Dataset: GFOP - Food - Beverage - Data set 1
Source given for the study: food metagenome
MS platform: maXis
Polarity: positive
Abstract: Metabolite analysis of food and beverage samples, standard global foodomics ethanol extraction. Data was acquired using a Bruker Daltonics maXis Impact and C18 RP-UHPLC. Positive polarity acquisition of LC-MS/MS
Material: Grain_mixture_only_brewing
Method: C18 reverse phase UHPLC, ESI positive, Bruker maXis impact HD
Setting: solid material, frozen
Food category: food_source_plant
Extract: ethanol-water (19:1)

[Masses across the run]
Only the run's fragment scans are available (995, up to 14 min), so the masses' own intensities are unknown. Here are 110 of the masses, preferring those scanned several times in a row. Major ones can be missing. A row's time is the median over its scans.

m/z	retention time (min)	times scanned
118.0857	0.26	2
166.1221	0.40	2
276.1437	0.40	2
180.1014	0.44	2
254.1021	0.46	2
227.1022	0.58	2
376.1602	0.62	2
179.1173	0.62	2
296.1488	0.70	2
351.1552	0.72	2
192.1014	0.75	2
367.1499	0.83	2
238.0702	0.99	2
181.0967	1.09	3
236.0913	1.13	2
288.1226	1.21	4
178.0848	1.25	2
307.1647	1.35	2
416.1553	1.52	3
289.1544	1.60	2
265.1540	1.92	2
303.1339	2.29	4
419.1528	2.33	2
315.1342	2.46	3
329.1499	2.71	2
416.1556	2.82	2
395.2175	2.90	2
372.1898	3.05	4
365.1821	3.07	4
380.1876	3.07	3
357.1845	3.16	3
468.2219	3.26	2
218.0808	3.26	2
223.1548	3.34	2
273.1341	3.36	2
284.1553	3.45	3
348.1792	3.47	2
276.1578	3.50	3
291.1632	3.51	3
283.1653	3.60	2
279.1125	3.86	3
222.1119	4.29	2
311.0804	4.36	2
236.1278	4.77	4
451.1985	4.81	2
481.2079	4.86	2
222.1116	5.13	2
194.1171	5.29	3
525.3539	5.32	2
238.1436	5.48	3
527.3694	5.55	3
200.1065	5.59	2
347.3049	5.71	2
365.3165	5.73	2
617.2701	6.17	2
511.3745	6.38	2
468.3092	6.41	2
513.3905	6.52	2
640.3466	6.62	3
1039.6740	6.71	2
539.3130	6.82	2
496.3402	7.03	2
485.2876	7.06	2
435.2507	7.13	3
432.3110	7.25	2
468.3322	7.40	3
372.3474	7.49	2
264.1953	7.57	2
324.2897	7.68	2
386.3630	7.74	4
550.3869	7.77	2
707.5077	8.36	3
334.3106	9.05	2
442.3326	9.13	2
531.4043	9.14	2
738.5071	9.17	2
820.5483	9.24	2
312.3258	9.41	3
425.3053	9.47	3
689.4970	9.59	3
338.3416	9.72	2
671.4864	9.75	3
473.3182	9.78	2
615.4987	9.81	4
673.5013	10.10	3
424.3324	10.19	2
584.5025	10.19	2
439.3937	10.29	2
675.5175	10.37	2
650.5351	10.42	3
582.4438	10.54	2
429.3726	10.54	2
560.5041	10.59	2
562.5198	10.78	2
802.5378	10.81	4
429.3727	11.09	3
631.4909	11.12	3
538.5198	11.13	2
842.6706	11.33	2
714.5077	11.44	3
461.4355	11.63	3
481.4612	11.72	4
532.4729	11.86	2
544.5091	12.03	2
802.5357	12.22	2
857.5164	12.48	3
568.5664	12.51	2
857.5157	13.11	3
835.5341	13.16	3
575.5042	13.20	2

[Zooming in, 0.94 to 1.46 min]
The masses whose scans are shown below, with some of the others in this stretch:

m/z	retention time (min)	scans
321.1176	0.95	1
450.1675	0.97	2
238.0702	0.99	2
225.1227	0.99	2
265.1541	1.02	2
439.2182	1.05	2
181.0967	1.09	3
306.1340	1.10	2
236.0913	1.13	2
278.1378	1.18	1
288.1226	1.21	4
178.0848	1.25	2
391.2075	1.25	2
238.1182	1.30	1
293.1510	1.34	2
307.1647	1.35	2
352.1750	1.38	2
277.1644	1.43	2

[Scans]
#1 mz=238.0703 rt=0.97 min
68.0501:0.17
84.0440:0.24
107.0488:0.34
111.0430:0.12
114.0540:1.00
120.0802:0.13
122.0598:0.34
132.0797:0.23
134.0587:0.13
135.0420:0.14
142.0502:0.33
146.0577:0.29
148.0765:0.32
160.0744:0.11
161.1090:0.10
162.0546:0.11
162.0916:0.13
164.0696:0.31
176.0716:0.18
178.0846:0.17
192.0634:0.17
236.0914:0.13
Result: Tentative composition C11H12NO5+. A better scan would help confirm this.
Peak formulas, by exact mass: m/z 164.0696 C9H10NO2+ loss of C2H2O3; m/z 162.0546 C9H8NO2+ loss of C2H4O3; m/z 160.0744 C10H10NO+ loss of CH2O4; m/z 142.0502 C6H8NO3+ loss of C5H4O2; m/z 134.0587 C8H8NO+ loss of C3H4O4; m/z 132.0797 C9H10N+ loss of C2H2O5; m/z 122.0598 C7H8NO+ loss of C4H4O4; m/z 120.0802 C8H10N+ loss of C3H2O5; m/z 114.0540 C5H8NO2+ loss of C6H4O3; m/z 111.0430 C6H7O2+ loss of C5H5NO3; m/z 107.0488 C7H7O+ loss of C4H5NO4; m/z 84.0440 C4H6NO+ loss of C7H6O4; m/z 68.0501 C4H6N+ loss of C7H6O5

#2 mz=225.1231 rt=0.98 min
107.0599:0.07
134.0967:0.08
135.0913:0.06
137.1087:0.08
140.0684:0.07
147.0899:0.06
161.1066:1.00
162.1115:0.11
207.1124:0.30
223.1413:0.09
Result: Ion C11H17N2O3+, likely [M+H]+ of C11H16N2O3; structure open.
Peak formulas, by exact mass: m/z 207.1124 C11H15N2O2+ loss of H2O; m/z 161.1066 C10H13N2+ loss of CH2O2 + H2O; m/z 135.0913 C8H11N2+ loss of C3H6O3; m/z 134.0967 C9H12N+ loss of C2H5NO3; m/z 107.0599 C6H7N2+ loss of C5H10O3

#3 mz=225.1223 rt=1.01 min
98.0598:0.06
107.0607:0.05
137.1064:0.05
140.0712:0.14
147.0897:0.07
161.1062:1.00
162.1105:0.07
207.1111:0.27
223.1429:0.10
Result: Ion formula C11H17N2O3+; adduct and structure open. A better scan would help confirm this.
Peak formulas, by exact mass: m/z 207.1111 C11H15N2O2+ loss of H2O; m/z 161.1062 C10H13N2+ loss of CH2O2 + H2O; m/z 140.0712 C7H10NO2+ loss of C4H7NO; m/z 137.1064 C8H13N2+ loss of C3H4O3; m/z 107.0607 C6H7N2+ loss of C5H10O3; m/z 98.0598 C5H8NO+ loss of C6H9NO2

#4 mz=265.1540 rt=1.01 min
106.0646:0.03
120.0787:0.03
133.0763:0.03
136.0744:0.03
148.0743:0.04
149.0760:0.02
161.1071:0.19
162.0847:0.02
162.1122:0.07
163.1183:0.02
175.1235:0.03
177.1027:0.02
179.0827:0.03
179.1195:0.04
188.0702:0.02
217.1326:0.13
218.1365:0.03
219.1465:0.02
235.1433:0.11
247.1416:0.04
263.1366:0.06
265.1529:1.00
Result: Ion C14H21N2O3+, likely [M+H]+ of C14H20N2O3; structure open.
Peak formulas, by exact mass: m/z 265.1529 C14H21N2O3+ (precursor); m/z 235.1433 C13H19N2O2+ loss of CH2O; m/z 217.1326 C13H17N2O+ loss of CH4O2; m/z 188.0702 C11H10NO2+; m/z 177.1027 C10H13N2O+ loss of C4H8O2; m/z 161.1071 C10H13N2+ loss of C4H8O3; m/z 148.0743 C9H10NO+ loss of C5H11NO2; m/z 136.0744 C8H10NO+ loss of C6H11NO2; m/z 133.0763 C8H9N2+ loss of C6H12O3; m/z 106.0646 C7H8N+ loss of C7H13NO3

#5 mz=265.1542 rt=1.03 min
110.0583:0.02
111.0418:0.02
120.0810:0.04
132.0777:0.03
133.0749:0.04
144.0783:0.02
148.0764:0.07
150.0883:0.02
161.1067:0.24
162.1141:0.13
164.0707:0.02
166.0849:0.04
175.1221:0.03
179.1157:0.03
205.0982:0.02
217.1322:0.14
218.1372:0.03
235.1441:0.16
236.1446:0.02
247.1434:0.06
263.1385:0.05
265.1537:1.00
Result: Ion C14H21N2O3+, likely [M+H]+ of C14H20N2O3; structure open.
Peak formulas, by exact mass: m/z 265.1537 C14H21N2O3+ (precursor); m/z 247.1434 C14H19N2O2+ loss of H2O; m/z 235.1441 C13H19N2O2+ loss of CH2O; m/z 217.1322 C13H17N2O+ loss of CH4O2; m/z 175.1221 C11H15N2+ loss of C3H6O3; m/z 166.0849 C9H12NO2+ loss of C5H9NO; m/z 164.0707 C9H10NO2+ loss of C5H11NO; m/z 162.1141 C10H14N2+•; m/z 161.1067 C10H13N2+ loss of C4H8O3; m/z 133.0749 C8H9N2+ loss of C6H12O3; m/z 120.0810 C8H10N+ loss of C6H11NO3

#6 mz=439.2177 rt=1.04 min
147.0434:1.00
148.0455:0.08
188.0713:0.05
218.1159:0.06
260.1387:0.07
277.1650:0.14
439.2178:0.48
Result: Ion C20H31N4O7+, likely [M+H]+ of C20H30N4O7; structure open. Likely class: Cinnamic acids and derivatives.
Peak formulas, by exact mass: m/z 439.2178 C20H31N4O7+ (precursor); m/z 277.1650 C14H21N4O2+ loss of C6H10O5; m/z 260.1387 C14H18N3O2+ loss of C6H13NO5; m/z 147.0434 C9H7O2+
Ranked candidates for C20H30N4O7 [M+H]+: N=C(NCCCCNC(=O)C=Cc1ccc(O)cc1)NC1OC(CO)C(O)C(O)C1O (in silico) 15%; none of these 85%

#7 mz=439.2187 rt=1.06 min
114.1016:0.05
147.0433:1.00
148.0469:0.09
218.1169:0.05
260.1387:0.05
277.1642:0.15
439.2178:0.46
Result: Ion C20H31N4O7+, likely [M+H]+ of C20H30N4O7; structure open. Likely class: Organooxygen compounds.
Peak formulas, by exact mass: m/z 439.2178 C20H31N4O7+ (precursor); m/z 260.1387 C14H18N3O2+ loss of C6H13NO5; m/z 218.1169 C13H16NO2+; m/z 147.0433 C9H7O2+; m/z 114.1016 C5H12N3+
Ranked candidates for C20H30N4O7 [M+H]+: N=C(N)NCCCCNC(=O)C=Cc1ccc(OC2OC(CO)C(O)C(O)C2O)cc1 (in silico) 21%; none of these 79%

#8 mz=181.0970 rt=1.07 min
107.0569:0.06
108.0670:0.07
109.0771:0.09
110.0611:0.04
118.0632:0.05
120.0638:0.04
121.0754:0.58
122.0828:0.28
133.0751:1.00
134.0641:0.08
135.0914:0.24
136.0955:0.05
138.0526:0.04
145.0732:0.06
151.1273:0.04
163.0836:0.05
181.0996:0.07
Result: Ion formula C9H13N2O2+; adduct and structure open.
Peak formulas, by exact mass: m/z 135.0914 C8H11N2+ loss of CH2O2; m/z 133.0751 C8H9N2+ loss of CH4O2; m/z 122.0828 C7H10N2+•; m/z 121.0754 C7H9N2+ loss of C2H4O2

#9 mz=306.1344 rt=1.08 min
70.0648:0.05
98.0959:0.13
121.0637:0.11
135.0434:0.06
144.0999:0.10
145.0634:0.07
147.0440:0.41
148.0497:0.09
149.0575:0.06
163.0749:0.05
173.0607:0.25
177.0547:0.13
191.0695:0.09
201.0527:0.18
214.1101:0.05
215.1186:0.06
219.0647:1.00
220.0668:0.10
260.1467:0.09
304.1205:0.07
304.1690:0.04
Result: Ion formula C16H20NO5+; adduct and structure open.
Peak formulas, by exact mass: m/z 219.0647 C12H11O4+ loss of C4H9NO; m/z 191.0695 C11H11O3+ loss of C5H9NO2; m/z 177.0547 C10H9O3+ loss of C6H11NO2; m/z 163.0749 C10H11O2+ loss of C6H9NO3; m/z 147.0440 C9H7O2+ loss of C7H13NO3; m/z 145.0634 C10H9O+ loss of C6H11NO4; m/z 135.0434 C8H7O2+ loss of C8H13NO3; m/z 121.0637 C8H9O+ loss of C8H11NO4; m/z 98.0959 C6H12N+; m/z 70.0648 C4H8N+

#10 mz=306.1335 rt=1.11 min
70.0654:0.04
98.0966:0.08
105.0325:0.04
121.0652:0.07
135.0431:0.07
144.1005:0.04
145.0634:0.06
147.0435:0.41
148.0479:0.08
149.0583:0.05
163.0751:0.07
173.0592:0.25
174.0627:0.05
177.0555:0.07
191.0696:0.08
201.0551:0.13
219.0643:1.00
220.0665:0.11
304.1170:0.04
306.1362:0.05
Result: Ion formula C16H20NO5+; adduct and structure open.
Peak formulas, by exact mass: m/z 306.1362 C16H20NO5+ (precursor); m/z 219.0643 C12H11O4+ loss of C4H9NO; m/z 201.0551 C12H9O3+ loss of C4H11NO2; m/z 191.0696 C11H11O3+ loss of C5H9NO2; m/z 173.0592 C11H9O2+ loss of C5H11NO3; m/z 163.0751 C10H11O2+ loss of C6H9NO3; m/z 149.0583 C9H9O2+ loss of C7H11NO3; m/z 147.0435 C9H7O2+ loss of C7H13NO3; m/z 144.1005 C7H14NO2+ loss of C9H6O3; m/z 135.0431 C8H7O2+ loss of C8H13NO3; m/z 121.0652 C8H9O+ loss of C8H11NO4; m/z 105.0325 C7H5O+; m/z 98.0966 C6H12N+; m/z 70.0654 C4H8N+

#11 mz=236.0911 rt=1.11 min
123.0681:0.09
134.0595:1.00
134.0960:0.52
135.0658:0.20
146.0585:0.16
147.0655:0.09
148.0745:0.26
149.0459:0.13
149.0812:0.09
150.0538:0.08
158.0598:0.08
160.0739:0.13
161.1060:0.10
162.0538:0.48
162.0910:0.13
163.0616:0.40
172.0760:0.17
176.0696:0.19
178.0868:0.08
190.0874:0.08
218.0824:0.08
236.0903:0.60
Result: Ion C12H14NO4+, likely [M+H]+ of C12H13NO4; structure open.
Peak formulas, by exact mass: m/z 236.0903 C12H14NO4+ (precursor); m/z 176.0696 C10H10NO2+ loss of C2H4O2; m/z 172.0760 C11H10NO+ loss of CH2O2 + H2O; m/z 163.0616 C9H9NO2+•; m/z 162.0910 C10H12NO+ loss of C2H2O3; m/z 162.0538 C9H8NO2+ loss of C3H6O2; m/z 158.0598 C10H8NO+ loss of C2H6O3; m/z 150.0538 C8H8NO2+ loss of C4H6O2; m/z 149.0459 C8H7NO2+•; m/z 148.0745 C9H10NO+ loss of C3H4O3; m/z 147.0655 C6H11O4+ loss of C6H3N; m/z 134.0960 C9H12N+ loss of C3H2O4; m/z 134.0595 C8H8NO+ loss of C4H6O3

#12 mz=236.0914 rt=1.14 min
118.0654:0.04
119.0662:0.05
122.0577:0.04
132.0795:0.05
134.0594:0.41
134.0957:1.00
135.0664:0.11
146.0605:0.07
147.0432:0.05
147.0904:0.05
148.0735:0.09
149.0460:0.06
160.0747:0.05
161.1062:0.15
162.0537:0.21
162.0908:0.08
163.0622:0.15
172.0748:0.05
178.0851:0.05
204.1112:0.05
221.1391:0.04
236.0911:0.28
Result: Tentative composition C12H14NO4+.
Peak formulas, by exact mass: m/z 236.0911 C12H14NO4+ (precursor); m/z 178.0851 C10H12NO2+ loss of C2H2O2; m/z 172.0748 C11H10NO+ loss of CH2O2 + H2O; m/z 163.0622 C9H9NO2+•; m/z 162.0908 C10H12NO+ loss of C2H2O3; m/z 162.0537 C9H8NO2+ loss of C3H6O2; m/z 160.0747 C10H10NO+ loss of C2H4O3; m/z 147.0432 C9H7O2+ loss of C3H7NO2; m/z 146.0605 C9H8NO+ loss of C3H6O3; m/z 134.0957 C9H12N+ loss of C3H2O4; m/z 134.0594 C8H8NO+ loss of C4H6O3; m/z 132.0795 C9H10N+ loss of C3H4O4; m/z 118.0654 C8H8N+ loss of C4H6O4

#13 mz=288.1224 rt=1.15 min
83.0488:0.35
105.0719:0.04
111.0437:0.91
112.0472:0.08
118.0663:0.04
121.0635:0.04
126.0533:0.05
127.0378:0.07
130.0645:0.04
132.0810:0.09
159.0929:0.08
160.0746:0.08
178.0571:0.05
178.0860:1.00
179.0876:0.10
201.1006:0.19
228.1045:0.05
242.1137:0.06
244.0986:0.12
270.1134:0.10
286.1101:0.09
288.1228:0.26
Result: Ion formula C16H18NO4+; adduct and structure open.
Peak formulas, by exact mass: m/z 288.1228 C16H18NO4+ (precursor); m/z 178.0860 C10H12NO2+ loss of C6H6O2; m/z 160.0746 C10H10NO+ loss of C6H8O3; m/z 132.0810 C9H10N+ loss of C7H8O4; m/z 130.0645 C9H8N+ loss of C7H10O4; m/z 127.0378 C6H7O3+ loss of C10H11NO; m/z 121.0635 C8H9O+ loss of C8H9NO3; m/z 111.0437 C6H7O2+ loss of C10H11NO2; m/z 83.0488 C5H7O+

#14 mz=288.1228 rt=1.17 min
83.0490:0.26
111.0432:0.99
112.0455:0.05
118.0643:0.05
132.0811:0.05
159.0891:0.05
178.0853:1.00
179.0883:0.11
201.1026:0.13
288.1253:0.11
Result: Ion formula C16H18NO4+; adduct and structure open.
Peak formulas, by exact mass: m/z 288.1253 C16H18NO4+ (precursor); m/z 178.0853 C10H12NO2+ loss of C6H6O2; m/z 132.0811 C9H10N+ loss of C7H8O4; m/z 118.0643 C8H8N+ loss of C8H10O4; m/z 111.0432 C6H7O2+ loss of C10H11NO2; m/z 83.0490 C5H7O+

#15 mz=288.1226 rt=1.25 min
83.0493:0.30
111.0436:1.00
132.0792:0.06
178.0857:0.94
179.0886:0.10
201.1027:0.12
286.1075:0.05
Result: Ion formula C16H18NO4+; adduct and structure open.
Peak formulas, by exact mass: m/z 178.0857 C10H12NO2+ loss of C6H6O2; m/z 111.0436 C6H7O2+ loss of C10H11NO2; m/z 83.0493 C5H7O+

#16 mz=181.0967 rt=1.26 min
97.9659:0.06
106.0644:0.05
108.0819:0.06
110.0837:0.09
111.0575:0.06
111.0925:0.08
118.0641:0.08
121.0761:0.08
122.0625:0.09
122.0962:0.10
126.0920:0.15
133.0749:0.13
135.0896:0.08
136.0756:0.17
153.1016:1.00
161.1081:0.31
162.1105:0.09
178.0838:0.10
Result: Ion formula C9H13N2O2+; adduct and structure open.
Peak formulas, by exact mass: m/z 153.1016 C8H13N2O+ loss of CO; m/z 136.0756 C8H10NO+ loss of CH3NO; m/z 133.0749 C8H9N2+ loss of CH4O2; m/z 122.0962 C8H12N+ loss of CHNO2; m/z 121.0761 C7H9N2+ loss of C2H4O2; m/z 118.0641 C8H8N+ loss of CH5NO2; m/z 106.0644 C7H8N+ loss of C2H5NO2

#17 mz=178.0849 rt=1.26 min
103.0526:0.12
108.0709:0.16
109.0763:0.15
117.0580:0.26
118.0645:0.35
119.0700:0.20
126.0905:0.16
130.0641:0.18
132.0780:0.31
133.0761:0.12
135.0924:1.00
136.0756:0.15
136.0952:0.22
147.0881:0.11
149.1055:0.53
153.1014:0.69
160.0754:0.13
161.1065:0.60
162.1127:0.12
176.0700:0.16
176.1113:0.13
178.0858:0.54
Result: Tentative composition C10H12NO2+.

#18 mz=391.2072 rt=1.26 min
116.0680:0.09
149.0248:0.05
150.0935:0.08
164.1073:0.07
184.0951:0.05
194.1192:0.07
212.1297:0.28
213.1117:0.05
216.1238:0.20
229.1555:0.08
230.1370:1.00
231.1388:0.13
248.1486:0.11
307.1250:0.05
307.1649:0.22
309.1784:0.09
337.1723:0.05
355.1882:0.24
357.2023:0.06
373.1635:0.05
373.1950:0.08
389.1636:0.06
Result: Ion C17H31N2O8+, likely [M+H]+ of C17H30N2O8; structure open.
Peak formulas, by exact mass: m/z 373.1950 C17H29N2O7+ loss of H2O; m/z 309.1784 C16H25N2O4+; m/z 307.1649 C16H23N2O4+; m/z 248.1486 C11H22NO5+ loss of C6H9NO3; m/z 230.1370 C11H20NO4+ loss of C6H11NO4; m/z 213.1117 C11H17O4+ loss of C6H14N2O4; m/z 212.1297 C14H16N2+•; m/z 164.1073 C10H14NO+
Ranked candidates for C17H30N2O8 [M+H]+: CC(C)CC(NCC(=O)C(O)C(O)C(O)CO)C(=O)N1CCCC1C(=O)O (in silico) 17%; CCC(C)C(NCC(=O)C(O)C(O)C(O)CO)C(=O)N1CCCC1C(=O)O (in silico) 3%; none of these 80%

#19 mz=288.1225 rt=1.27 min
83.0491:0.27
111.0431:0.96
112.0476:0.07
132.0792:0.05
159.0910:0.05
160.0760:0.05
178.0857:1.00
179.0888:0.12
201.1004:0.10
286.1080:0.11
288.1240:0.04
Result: Ion formula C16H18NO4+; adduct and structure open.
Peak formulas, by exact mass: m/z 288.1240 C16H18NO4+ (precursor); m/z 178.0857 C10H12NO2+ loss of C6H6O2; m/z 160.0760 C10H10NO+ loss of C6H8O3; m/z 111.0431 C6H7O2+ loss of C10H11NO2; m/z 83.0491 C5H7O+

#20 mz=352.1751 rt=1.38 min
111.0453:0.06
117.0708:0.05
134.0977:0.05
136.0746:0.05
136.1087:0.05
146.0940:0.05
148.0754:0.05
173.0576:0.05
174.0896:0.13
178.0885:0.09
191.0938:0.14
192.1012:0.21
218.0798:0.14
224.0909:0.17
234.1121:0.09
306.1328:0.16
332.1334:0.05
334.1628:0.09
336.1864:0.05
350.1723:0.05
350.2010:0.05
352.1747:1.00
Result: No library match. No confident formula. Neutral losses: H2O to 334.1628, C2H6O to 306.1328.

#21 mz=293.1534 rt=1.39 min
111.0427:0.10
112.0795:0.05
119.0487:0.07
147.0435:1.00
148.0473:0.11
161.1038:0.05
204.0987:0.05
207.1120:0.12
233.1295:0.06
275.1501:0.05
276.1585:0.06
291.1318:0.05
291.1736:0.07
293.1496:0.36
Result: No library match. Candidate ion formulas, none certain: C12H25N2O4S+, score 0.10.

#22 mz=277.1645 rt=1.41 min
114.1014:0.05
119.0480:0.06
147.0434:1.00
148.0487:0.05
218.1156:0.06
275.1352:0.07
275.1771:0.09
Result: Level 3: C14H20N4O2 | [M+H]+ | Coumaroyl agmatine or isomer | NC(N)=NCCCCNC(=O)C=Cc1ccc(O)cc1. (Cinnamic acids and derivatives).
Peak formulas, by exact mass: m/z 147.0434 C9H7O2+ loss of C5H14N4; m/z 119.0480 C8H7O+ loss of C6H14N4O; m/z 114.1014 C5H12N3+ loss of C9H9NO2

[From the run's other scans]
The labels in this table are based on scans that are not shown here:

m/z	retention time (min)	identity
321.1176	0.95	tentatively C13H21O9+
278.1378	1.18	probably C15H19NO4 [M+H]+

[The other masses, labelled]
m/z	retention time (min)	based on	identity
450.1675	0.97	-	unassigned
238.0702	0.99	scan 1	tentatively C11H12NO5+
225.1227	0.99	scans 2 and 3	probably C11H16N2O3 [M+H]+
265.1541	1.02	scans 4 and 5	probably C14H20N2O3 [M+H]+
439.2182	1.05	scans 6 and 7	probably C20H30N4O7 [M+H]+
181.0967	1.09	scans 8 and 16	C9H13N2O2+
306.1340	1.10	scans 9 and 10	C16H20NO5+
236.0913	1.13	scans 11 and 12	probably C12H13NO4 [M+H]+
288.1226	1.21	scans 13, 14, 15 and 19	C16H18NO4+
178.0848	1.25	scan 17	tentatively C10H12NO2+
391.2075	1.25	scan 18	probably C17H30N2O8 [M+H]+
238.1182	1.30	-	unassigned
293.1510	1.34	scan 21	unassigned
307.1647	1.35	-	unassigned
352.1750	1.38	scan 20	unassigned
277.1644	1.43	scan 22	tentatively Coumaroyl agmatine or an isomer, C14H20N4O2 [M+H]+